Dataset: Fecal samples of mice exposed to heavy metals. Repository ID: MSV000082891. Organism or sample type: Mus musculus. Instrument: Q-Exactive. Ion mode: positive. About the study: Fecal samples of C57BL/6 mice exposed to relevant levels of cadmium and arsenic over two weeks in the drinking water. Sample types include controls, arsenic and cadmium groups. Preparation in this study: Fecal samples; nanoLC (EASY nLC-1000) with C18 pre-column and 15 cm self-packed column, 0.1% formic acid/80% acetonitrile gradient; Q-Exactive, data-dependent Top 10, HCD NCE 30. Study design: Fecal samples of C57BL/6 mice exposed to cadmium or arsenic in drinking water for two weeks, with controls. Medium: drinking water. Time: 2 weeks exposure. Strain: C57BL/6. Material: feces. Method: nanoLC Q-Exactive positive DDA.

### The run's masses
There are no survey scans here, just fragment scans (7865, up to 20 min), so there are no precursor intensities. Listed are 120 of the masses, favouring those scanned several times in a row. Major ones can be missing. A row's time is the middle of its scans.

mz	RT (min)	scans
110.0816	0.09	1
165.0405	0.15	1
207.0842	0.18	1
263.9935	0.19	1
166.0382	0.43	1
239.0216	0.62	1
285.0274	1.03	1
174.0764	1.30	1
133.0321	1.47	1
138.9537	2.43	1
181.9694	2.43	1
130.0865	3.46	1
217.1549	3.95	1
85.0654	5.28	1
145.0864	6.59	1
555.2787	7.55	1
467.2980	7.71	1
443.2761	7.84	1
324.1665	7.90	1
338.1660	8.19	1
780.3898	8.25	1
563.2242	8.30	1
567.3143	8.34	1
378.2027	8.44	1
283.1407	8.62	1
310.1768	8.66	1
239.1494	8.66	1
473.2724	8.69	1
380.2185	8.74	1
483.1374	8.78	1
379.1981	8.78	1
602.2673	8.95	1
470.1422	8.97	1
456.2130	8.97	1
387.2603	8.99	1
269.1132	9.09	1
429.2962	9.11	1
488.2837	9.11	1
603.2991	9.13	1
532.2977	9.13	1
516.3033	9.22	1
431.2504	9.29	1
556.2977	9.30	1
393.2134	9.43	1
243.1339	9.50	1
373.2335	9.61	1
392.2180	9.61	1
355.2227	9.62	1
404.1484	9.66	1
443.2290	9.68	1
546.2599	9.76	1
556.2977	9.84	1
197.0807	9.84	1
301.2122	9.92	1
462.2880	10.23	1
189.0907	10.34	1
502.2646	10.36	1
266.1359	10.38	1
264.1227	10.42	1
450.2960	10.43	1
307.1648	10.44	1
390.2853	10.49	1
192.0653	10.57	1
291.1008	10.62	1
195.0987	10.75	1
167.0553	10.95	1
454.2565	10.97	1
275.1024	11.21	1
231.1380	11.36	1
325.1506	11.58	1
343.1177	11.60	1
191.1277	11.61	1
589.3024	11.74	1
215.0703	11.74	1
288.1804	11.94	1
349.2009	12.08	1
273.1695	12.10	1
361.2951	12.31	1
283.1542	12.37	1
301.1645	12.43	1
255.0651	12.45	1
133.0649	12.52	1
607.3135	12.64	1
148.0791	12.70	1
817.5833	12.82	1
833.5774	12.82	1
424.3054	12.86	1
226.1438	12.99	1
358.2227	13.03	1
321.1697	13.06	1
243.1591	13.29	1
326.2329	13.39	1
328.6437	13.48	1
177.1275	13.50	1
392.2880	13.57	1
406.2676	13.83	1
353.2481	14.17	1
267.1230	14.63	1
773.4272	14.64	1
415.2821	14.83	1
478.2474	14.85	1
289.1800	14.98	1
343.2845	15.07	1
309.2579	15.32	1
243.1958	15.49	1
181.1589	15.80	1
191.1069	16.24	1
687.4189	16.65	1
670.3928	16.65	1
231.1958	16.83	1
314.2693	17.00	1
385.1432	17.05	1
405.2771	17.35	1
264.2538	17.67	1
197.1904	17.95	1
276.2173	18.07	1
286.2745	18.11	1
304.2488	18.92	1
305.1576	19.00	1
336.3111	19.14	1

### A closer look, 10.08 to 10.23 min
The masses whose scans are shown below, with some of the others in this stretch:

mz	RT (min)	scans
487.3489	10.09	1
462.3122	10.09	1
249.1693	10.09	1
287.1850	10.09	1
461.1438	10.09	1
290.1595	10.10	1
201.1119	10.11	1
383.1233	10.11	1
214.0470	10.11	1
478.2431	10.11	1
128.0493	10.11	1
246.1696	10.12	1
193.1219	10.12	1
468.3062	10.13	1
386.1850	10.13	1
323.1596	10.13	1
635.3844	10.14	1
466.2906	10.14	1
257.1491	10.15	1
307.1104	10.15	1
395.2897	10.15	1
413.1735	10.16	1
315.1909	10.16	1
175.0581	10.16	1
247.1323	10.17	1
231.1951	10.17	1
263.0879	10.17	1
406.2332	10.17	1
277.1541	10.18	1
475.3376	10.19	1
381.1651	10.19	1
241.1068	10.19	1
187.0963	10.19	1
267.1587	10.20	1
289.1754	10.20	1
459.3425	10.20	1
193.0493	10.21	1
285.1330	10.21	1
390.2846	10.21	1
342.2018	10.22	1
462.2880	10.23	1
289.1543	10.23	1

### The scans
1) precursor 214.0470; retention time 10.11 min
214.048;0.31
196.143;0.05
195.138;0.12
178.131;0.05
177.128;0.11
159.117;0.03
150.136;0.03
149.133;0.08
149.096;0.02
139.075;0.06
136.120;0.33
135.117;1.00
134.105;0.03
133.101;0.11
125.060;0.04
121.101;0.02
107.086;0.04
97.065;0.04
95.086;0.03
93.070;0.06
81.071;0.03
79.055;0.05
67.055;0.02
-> Tentative composition C10H9NNaO3+. Another ion of the same compound would help confirm this. Some main peaks are unassigned, so the spectrum may be mixed.

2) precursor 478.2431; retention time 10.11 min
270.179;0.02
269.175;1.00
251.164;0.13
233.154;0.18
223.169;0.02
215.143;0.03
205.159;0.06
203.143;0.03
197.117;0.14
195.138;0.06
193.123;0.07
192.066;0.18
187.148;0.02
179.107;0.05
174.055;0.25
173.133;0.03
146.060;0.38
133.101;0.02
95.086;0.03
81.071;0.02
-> Formula candidates: C25H36NO8+, score 0.75. If C25H36NO8+: assigned product ions: 269.175 C15H25O4+, 251.164 C15H23O3+, 233.154 C15H21O2+, 205.159 C14H21O+, 197.117 C11H17O3+, 195.138 C12H19O2+, 193.123 C12H17O2+, 192.066 C10H10NO3+, 179.107 C11H15O2+, 174.055 C10H8NO2+.

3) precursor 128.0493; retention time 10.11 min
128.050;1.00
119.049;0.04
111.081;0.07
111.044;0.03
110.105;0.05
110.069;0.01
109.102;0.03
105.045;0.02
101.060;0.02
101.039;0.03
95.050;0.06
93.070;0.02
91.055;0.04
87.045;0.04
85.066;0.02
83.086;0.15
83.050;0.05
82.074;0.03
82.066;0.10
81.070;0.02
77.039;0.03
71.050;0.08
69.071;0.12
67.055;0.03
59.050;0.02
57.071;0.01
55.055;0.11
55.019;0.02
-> Tentative composition C9H6N+. The call may need more than this one scan.

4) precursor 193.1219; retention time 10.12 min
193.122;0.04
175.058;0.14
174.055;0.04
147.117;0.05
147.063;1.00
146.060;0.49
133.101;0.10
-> Tentative composition C12H17O2+. Some main peaks are unassigned, so the spectrum may be mixed.

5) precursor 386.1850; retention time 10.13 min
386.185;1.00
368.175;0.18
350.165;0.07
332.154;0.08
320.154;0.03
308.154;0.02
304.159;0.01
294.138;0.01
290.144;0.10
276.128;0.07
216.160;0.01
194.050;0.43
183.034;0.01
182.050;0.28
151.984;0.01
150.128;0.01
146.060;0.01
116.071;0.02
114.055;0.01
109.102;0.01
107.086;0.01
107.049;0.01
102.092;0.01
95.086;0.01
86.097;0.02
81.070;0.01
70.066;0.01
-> Formula candidates: C15H32NO8S+, score 0.20; C15H34NO6P2+, score 0.11. Precursor loses H2O to 368.175, 2 H2O to 350.165, 3 H2O to 332.154.

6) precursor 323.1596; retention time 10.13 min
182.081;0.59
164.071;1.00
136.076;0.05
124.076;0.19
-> Tentative composition C16H23N2O5+.
Annotated peaks: 124.076 = C7H10NO+; 136.076 = C8H10NO+; 164.071 = C9H10NO2+; 182.081 = C9H12NO3+

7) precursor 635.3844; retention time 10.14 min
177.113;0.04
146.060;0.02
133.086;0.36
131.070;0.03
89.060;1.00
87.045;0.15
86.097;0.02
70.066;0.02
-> [M+H]+ of C28H58O15, probably HO-PEG14-OH, OCCOCCOCCOCCOCCOCCOCCOCCOCCOCCOCCOCCOCCOCCO.
Annotated peaks: 87.045 = C4H7O2+; 89.060 = C4H9O2+ (piece *CCOCCO); 133.086 = C6H13O3+ (piece *CCOCCOCCO)
Possible structures for C28H58O15 [M+H]+ (probability): 0.82 HO-PEG14-OH, OCCOCCOCCOCCOCCOCCOCCOCCOCCOCCOCCOCCOCCOCCO; 0.18 none of these

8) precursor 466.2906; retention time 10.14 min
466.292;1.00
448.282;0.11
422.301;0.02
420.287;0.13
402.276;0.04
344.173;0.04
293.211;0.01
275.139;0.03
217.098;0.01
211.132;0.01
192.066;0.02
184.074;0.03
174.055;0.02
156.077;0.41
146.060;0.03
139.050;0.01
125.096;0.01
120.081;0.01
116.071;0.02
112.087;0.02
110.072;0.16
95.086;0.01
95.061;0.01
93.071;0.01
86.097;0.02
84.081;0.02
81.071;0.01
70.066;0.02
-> C24H40N3O6+; most likely C24H39N3O6 as [M+H]+. No structure assigned. A better scan would help confirm this.
Annotated peaks: 86.097 = C5H12N+; 110.072 = C5H8N3+; 116.071 = C5H10NO2+; 146.060 = C9H8NO+; 156.077 = C6H10N3O2+; 192.066 = C10H10NO3+; 275.139 = C15H19N2O3+; 402.276 = C23H36N3O3+ loss of CH2O2 + H2O; 420.287 = C23H38N3O4+ loss of CH2O2; 422.301 = C23H40N3O4+ loss of CO2; 448.282 = C24H38N3O5+ loss of H2O; 466.292 = precursor

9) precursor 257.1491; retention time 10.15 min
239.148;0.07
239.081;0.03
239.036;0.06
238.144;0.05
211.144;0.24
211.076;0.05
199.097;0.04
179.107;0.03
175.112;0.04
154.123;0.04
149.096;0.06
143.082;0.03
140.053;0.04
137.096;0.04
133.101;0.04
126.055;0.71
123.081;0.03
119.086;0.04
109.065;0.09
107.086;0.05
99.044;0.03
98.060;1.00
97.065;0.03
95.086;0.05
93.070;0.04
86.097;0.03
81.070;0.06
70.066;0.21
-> C12H21N2O4+; most likely C12H20N2O4 as [M+H]+. No structure assigned.
Annotated peaks: 70.066 = C4H8N+; 81.070 = C6H9+; 93.070 = C7H9+; 95.086 = C7H11+; 98.060 = C5H8NO+; 107.086 = C8H11+; 109.065 = C7H9O+; 126.055 = C6H8NO2+; 133.101 = C10H13+; 149.096 = C10H13O+; 154.123 = C9H16NO+; 211.144 = C11H19N2O2+ loss of CH2O2
Possible structures for C12H20N2O4 [M+H]+ (probability): 0.16 CCC(C)C(NC(=O)CN1CCCC1=O)C(=O)O; 0.12 CCC(C)C(NC(=O)C1CCCN1C=O)C(=O)O (in silico); 0.72 none of these

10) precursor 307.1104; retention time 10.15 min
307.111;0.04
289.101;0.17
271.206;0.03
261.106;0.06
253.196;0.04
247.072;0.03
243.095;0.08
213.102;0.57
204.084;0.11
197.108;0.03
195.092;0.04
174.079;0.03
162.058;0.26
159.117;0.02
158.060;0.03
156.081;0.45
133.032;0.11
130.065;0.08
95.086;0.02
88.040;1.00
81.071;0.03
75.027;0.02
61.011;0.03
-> Tentative composition C15H19N2O3S+.
Annotated peaks: 88.040 = C3H6NO2+; 130.065 = C9H8N+; 133.032 = C5H9O2S+; 156.081 = C11H10N+; 162.058 = C6H12NO2S+; 204.084 = C12H14NS+; 213.102 = C13H13N2O+ loss of C2H6O2S; 243.095 = C14H15N2S+ loss of CH2O2 + H2O; 261.106 = C14H17N2OS+ loss of CH2O2; 289.101 = C15H17N2O2S+ loss of H2O; 307.111 = precursor

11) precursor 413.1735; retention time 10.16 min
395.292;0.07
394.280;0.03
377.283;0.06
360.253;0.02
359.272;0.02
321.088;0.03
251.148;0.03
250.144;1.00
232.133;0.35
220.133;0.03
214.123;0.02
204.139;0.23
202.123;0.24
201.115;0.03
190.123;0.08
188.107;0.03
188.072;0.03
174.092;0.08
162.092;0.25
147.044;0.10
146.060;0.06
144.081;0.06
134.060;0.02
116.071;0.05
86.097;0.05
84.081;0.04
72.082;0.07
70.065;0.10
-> Formula candidates: C19H29N2O6S+, score 0.08. Small ions: 144.081 C10H10N+, 72.082 C4H10N+, 70.065 C4H8N+.

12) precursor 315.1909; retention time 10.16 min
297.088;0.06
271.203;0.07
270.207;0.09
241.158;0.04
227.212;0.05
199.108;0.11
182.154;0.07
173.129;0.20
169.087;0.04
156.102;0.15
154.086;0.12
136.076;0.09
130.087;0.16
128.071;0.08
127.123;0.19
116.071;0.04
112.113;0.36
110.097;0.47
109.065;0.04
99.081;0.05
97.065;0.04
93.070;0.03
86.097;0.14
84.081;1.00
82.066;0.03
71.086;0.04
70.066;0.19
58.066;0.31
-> Tentative composition C15H27N2O5+. The call may need more than this one scan.
Annotated peaks: 58.066 = C3H8N+; 70.066 = C4H8N+; 71.086 = C5H11+; 84.081 = C5H10N+; 86.097 = C5H12N+; 99.081 = C6H11O+; 110.097 = C7H12N+; 112.113 = C7H14N+; 127.123 = C7H15N2+; 128.071 = C6H10NO2+; 130.087 = C6H12NO2+; 136.076 = C8H10NO+; 154.086 = C8H12NO2+; 156.102 = C8H14NO2+; 173.129 = C8H17N2O2+; 182.154 = C11H20NO+; 199.108 = C9H15N2O3+; 227.212 = C13H27N2O+ loss of C2O4; 271.203 = C14H27N2O3+ loss of CO2

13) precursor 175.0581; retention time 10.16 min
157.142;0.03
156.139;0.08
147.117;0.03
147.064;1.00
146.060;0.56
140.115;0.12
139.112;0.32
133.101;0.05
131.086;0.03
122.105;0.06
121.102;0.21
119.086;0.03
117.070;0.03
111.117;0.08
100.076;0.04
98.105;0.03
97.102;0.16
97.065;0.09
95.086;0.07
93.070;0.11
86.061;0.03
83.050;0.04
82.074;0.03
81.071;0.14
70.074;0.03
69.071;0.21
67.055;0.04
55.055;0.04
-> Tentative composition C10H8NO2+. What was isolated is the M+1 isotope of that ion.

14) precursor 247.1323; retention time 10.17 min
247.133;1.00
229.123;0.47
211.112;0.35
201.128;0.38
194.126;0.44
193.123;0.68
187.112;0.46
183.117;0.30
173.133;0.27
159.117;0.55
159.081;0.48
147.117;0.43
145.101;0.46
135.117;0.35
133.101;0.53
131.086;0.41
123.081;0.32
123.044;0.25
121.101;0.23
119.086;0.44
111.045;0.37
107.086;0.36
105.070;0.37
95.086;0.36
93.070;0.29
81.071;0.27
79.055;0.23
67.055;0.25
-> Precursor loses H2O to 229.123, 2 H2O to 211.112, CH2O2 to 201.128, C2H4O2 to 187.112. Small ions: 173.133 C13H17+, 159.117 C12H15+, 147.117 C11H15+, 145.101 C11H13+, 135.117 C10H15+, 133.101 C10H13+, 131.086 C10H11+, 121.101 C9H13+, 119.086 C9H11+, 111.045 C6H7O2+, 107.086 C8H11+, 105.070 C8H9+, 95.086 C7H11+, 93.070 C7H9+, 81.071 C6H9+, 79.055 C6H7+, 67.055 C5H7+.

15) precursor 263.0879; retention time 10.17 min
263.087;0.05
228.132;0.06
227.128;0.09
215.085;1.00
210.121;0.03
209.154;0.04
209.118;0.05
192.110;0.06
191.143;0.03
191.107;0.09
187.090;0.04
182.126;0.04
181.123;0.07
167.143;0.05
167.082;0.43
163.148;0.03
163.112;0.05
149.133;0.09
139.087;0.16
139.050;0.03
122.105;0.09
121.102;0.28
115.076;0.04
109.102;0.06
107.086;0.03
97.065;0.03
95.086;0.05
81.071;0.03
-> Tentative composition C12H16NaO5+. Another ion of the same compound would help confirm this. Some main peaks are unassigned, so the spectrum may be mixed.

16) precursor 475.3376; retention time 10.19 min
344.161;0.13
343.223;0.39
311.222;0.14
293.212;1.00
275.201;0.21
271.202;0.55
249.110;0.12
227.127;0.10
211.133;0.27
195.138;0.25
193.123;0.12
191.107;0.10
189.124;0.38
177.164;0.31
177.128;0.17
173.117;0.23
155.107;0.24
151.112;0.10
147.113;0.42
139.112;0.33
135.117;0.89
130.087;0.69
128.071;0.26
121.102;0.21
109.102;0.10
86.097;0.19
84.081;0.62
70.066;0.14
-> Formula candidates: C24H47N2O7+, score 0.62. If right, neutral C24H46N2O7, [M+H]+. If C24H47N2O7+: fragments: 343.223 C17H31N2O5+, 311.222 C18H31O4+, 271.202 C14H27N2O3+, 249.110 C9H17N2O6+, 211.133 C12H19O3+, 195.138 C12H19O2+, 193.123 C12H17O2+, 191.107 C12H15O2+, 189.124 C8H17N2O3+, 177.164 C13H21+, 177.128 C12H17O+, 173.117 C9H17O3+, 155.107 C9H15O2+, 151.112 C10H15O+, 147.113 C6H15N2O2+, 139.112 C9H15O+, 135.117 C10H15+, 130.087 C6H12NO2+, 128.071 C6H10NO2+, 121.102 C9H13+, 109.102 C8H13+, 86.097 C5H12N+, 84.081 C5H10N+, 70.066 C4H8N+.

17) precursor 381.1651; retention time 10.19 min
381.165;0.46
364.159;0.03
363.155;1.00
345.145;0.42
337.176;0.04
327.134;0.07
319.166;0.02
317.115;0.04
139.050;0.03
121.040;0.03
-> Formula candidates: C18H25N2O7+, score 0.73. If right, neutral C18H24N2O7, [M+H]+. If C18H25N2O7+: fragment formulas: 363.155 C18H23N2O6+, 345.145 C18H21N2O5+, 327.134 C18H19N2O4+, 317.115 C16H17N2O5+. Precursor loses H2O to 363.155, 2 H2O to 345.145.

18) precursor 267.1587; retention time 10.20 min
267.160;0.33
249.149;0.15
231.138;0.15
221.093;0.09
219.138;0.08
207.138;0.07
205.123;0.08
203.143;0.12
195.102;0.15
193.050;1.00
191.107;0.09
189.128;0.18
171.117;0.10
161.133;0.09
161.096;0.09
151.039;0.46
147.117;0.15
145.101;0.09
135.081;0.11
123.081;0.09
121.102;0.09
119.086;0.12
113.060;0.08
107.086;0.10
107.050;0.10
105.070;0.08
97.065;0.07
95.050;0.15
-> The ion is C15H23O4+.
Annotated peaks: 95.050 = C6H7O+; 97.065 = C6H9O+; 105.070 = C8H9+; 107.050 = C7H7O+; 107.086 = C8H11+; 113.060 = C6H9O2+; 119.086 = C9H11+; 121.102 = C9H13+; 123.081 = C8H11O+; 135.081 = C9H11O+; 145.101 = C11H13+; 147.117 = C11H15+; 151.039 = C8H7O3+; 161.096 = C11H13O+; 161.133 = C12H17+; 171.117 = C13H15+; 189.128 = C13H17O+ loss of C2H6O3; 191.107 = C12H15O2+ loss of C3H8O2; 195.102 = C11H15O3+ loss of C4H8O; 205.123 = C13H17O2+ loss of C2H6O2; 207.138 = C13H19O2+ loss of C2H4O2; 219.138 = C14H19O2+ loss of CH4O2; 231.138 = C15H19O2+ loss of 2 H2O; 249.149 = C15H21O3+ loss of H2O; 267.160 = precursor

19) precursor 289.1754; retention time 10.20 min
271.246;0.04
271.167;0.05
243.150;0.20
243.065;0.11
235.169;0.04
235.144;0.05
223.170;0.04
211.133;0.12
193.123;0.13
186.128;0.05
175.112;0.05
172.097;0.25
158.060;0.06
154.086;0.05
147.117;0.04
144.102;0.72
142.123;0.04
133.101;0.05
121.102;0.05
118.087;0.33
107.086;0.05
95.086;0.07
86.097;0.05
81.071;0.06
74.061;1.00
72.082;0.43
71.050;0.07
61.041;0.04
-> Tentative composition C13H25N2O5+.
Annotated peaks: 71.050 = C4H7O+; 72.082 = C4H10N+; 74.061 = C3H8NO+; 81.071 = C6H9+; 86.097 = C5H12N+; 95.086 = C7H11+; 107.086 = C8H11+; 118.087 = C5H12NO2+; 121.102 = C9H13+; 133.101 = C10H13+; 144.102 = C7H14NO2+; 147.117 = C11H15+; 154.086 = C8H12NO2+; 158.060 = C10H8NO+; 172.097 = C8H14NO3+; 175.112 = C12H15O+; 193.123 = C12H17O2+; 211.133 = C12H19O3+ loss of CH6N2O2; 271.167 = C13H23N2O4+ loss of H2O

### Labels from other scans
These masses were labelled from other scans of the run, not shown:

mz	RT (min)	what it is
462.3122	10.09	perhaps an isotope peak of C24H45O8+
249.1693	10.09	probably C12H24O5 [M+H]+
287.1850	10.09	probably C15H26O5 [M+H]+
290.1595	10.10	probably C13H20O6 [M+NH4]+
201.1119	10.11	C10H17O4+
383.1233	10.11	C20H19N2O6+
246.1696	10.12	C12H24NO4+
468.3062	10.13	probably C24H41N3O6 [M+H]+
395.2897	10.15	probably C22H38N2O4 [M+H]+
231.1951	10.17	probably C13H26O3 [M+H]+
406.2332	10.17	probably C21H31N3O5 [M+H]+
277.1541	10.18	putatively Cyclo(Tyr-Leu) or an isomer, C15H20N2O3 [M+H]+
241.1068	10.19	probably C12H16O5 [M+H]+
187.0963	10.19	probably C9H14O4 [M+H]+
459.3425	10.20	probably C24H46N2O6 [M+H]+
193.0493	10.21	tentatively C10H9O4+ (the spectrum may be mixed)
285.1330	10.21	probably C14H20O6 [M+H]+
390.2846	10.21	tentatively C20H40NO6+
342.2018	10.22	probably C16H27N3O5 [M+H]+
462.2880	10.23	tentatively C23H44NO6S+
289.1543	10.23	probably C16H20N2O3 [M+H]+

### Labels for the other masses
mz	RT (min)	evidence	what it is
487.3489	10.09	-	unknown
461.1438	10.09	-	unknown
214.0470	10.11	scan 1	tentatively C10H9NNaO3+ (the spectrum may be mixed)
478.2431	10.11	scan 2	unknown
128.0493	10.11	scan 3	tentatively C9H6N+
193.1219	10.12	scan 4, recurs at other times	tentatively C12H17O2+ (the spectrum may be mixed) (perhaps background, or a peak's tail)
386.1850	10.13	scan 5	unknown
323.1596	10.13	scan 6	tentatively C16H23N2O5+
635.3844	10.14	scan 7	likely HO-PEG14-OH, C28H58O15 [M+H]+, usually a lab contaminant
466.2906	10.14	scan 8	probably C24H39N3O6 [M+H]+
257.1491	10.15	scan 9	probably C12H20N2O4 [M+H]+
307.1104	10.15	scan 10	tentatively C15H19N2O3S+
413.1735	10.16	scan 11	unknown
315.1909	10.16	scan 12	tentatively C15H27N2O5+
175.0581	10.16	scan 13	perhaps an isotope peak of C10H8NO2+
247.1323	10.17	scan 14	unknown
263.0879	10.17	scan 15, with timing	probably [M+Na]+ of the molecule that gives 241.1068 (C12H16O5)
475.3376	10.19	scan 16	unknown
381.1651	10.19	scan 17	unknown
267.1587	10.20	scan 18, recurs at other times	C15H23O4+ (perhaps background, or a peak's tail)
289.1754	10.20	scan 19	tentatively C13H25N2O5+

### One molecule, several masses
- At 10.19 min, 2 masses probably come from one molecule, C12H16O5: 241.1068 [M+H]+ and 263.0879 [M+Na]+.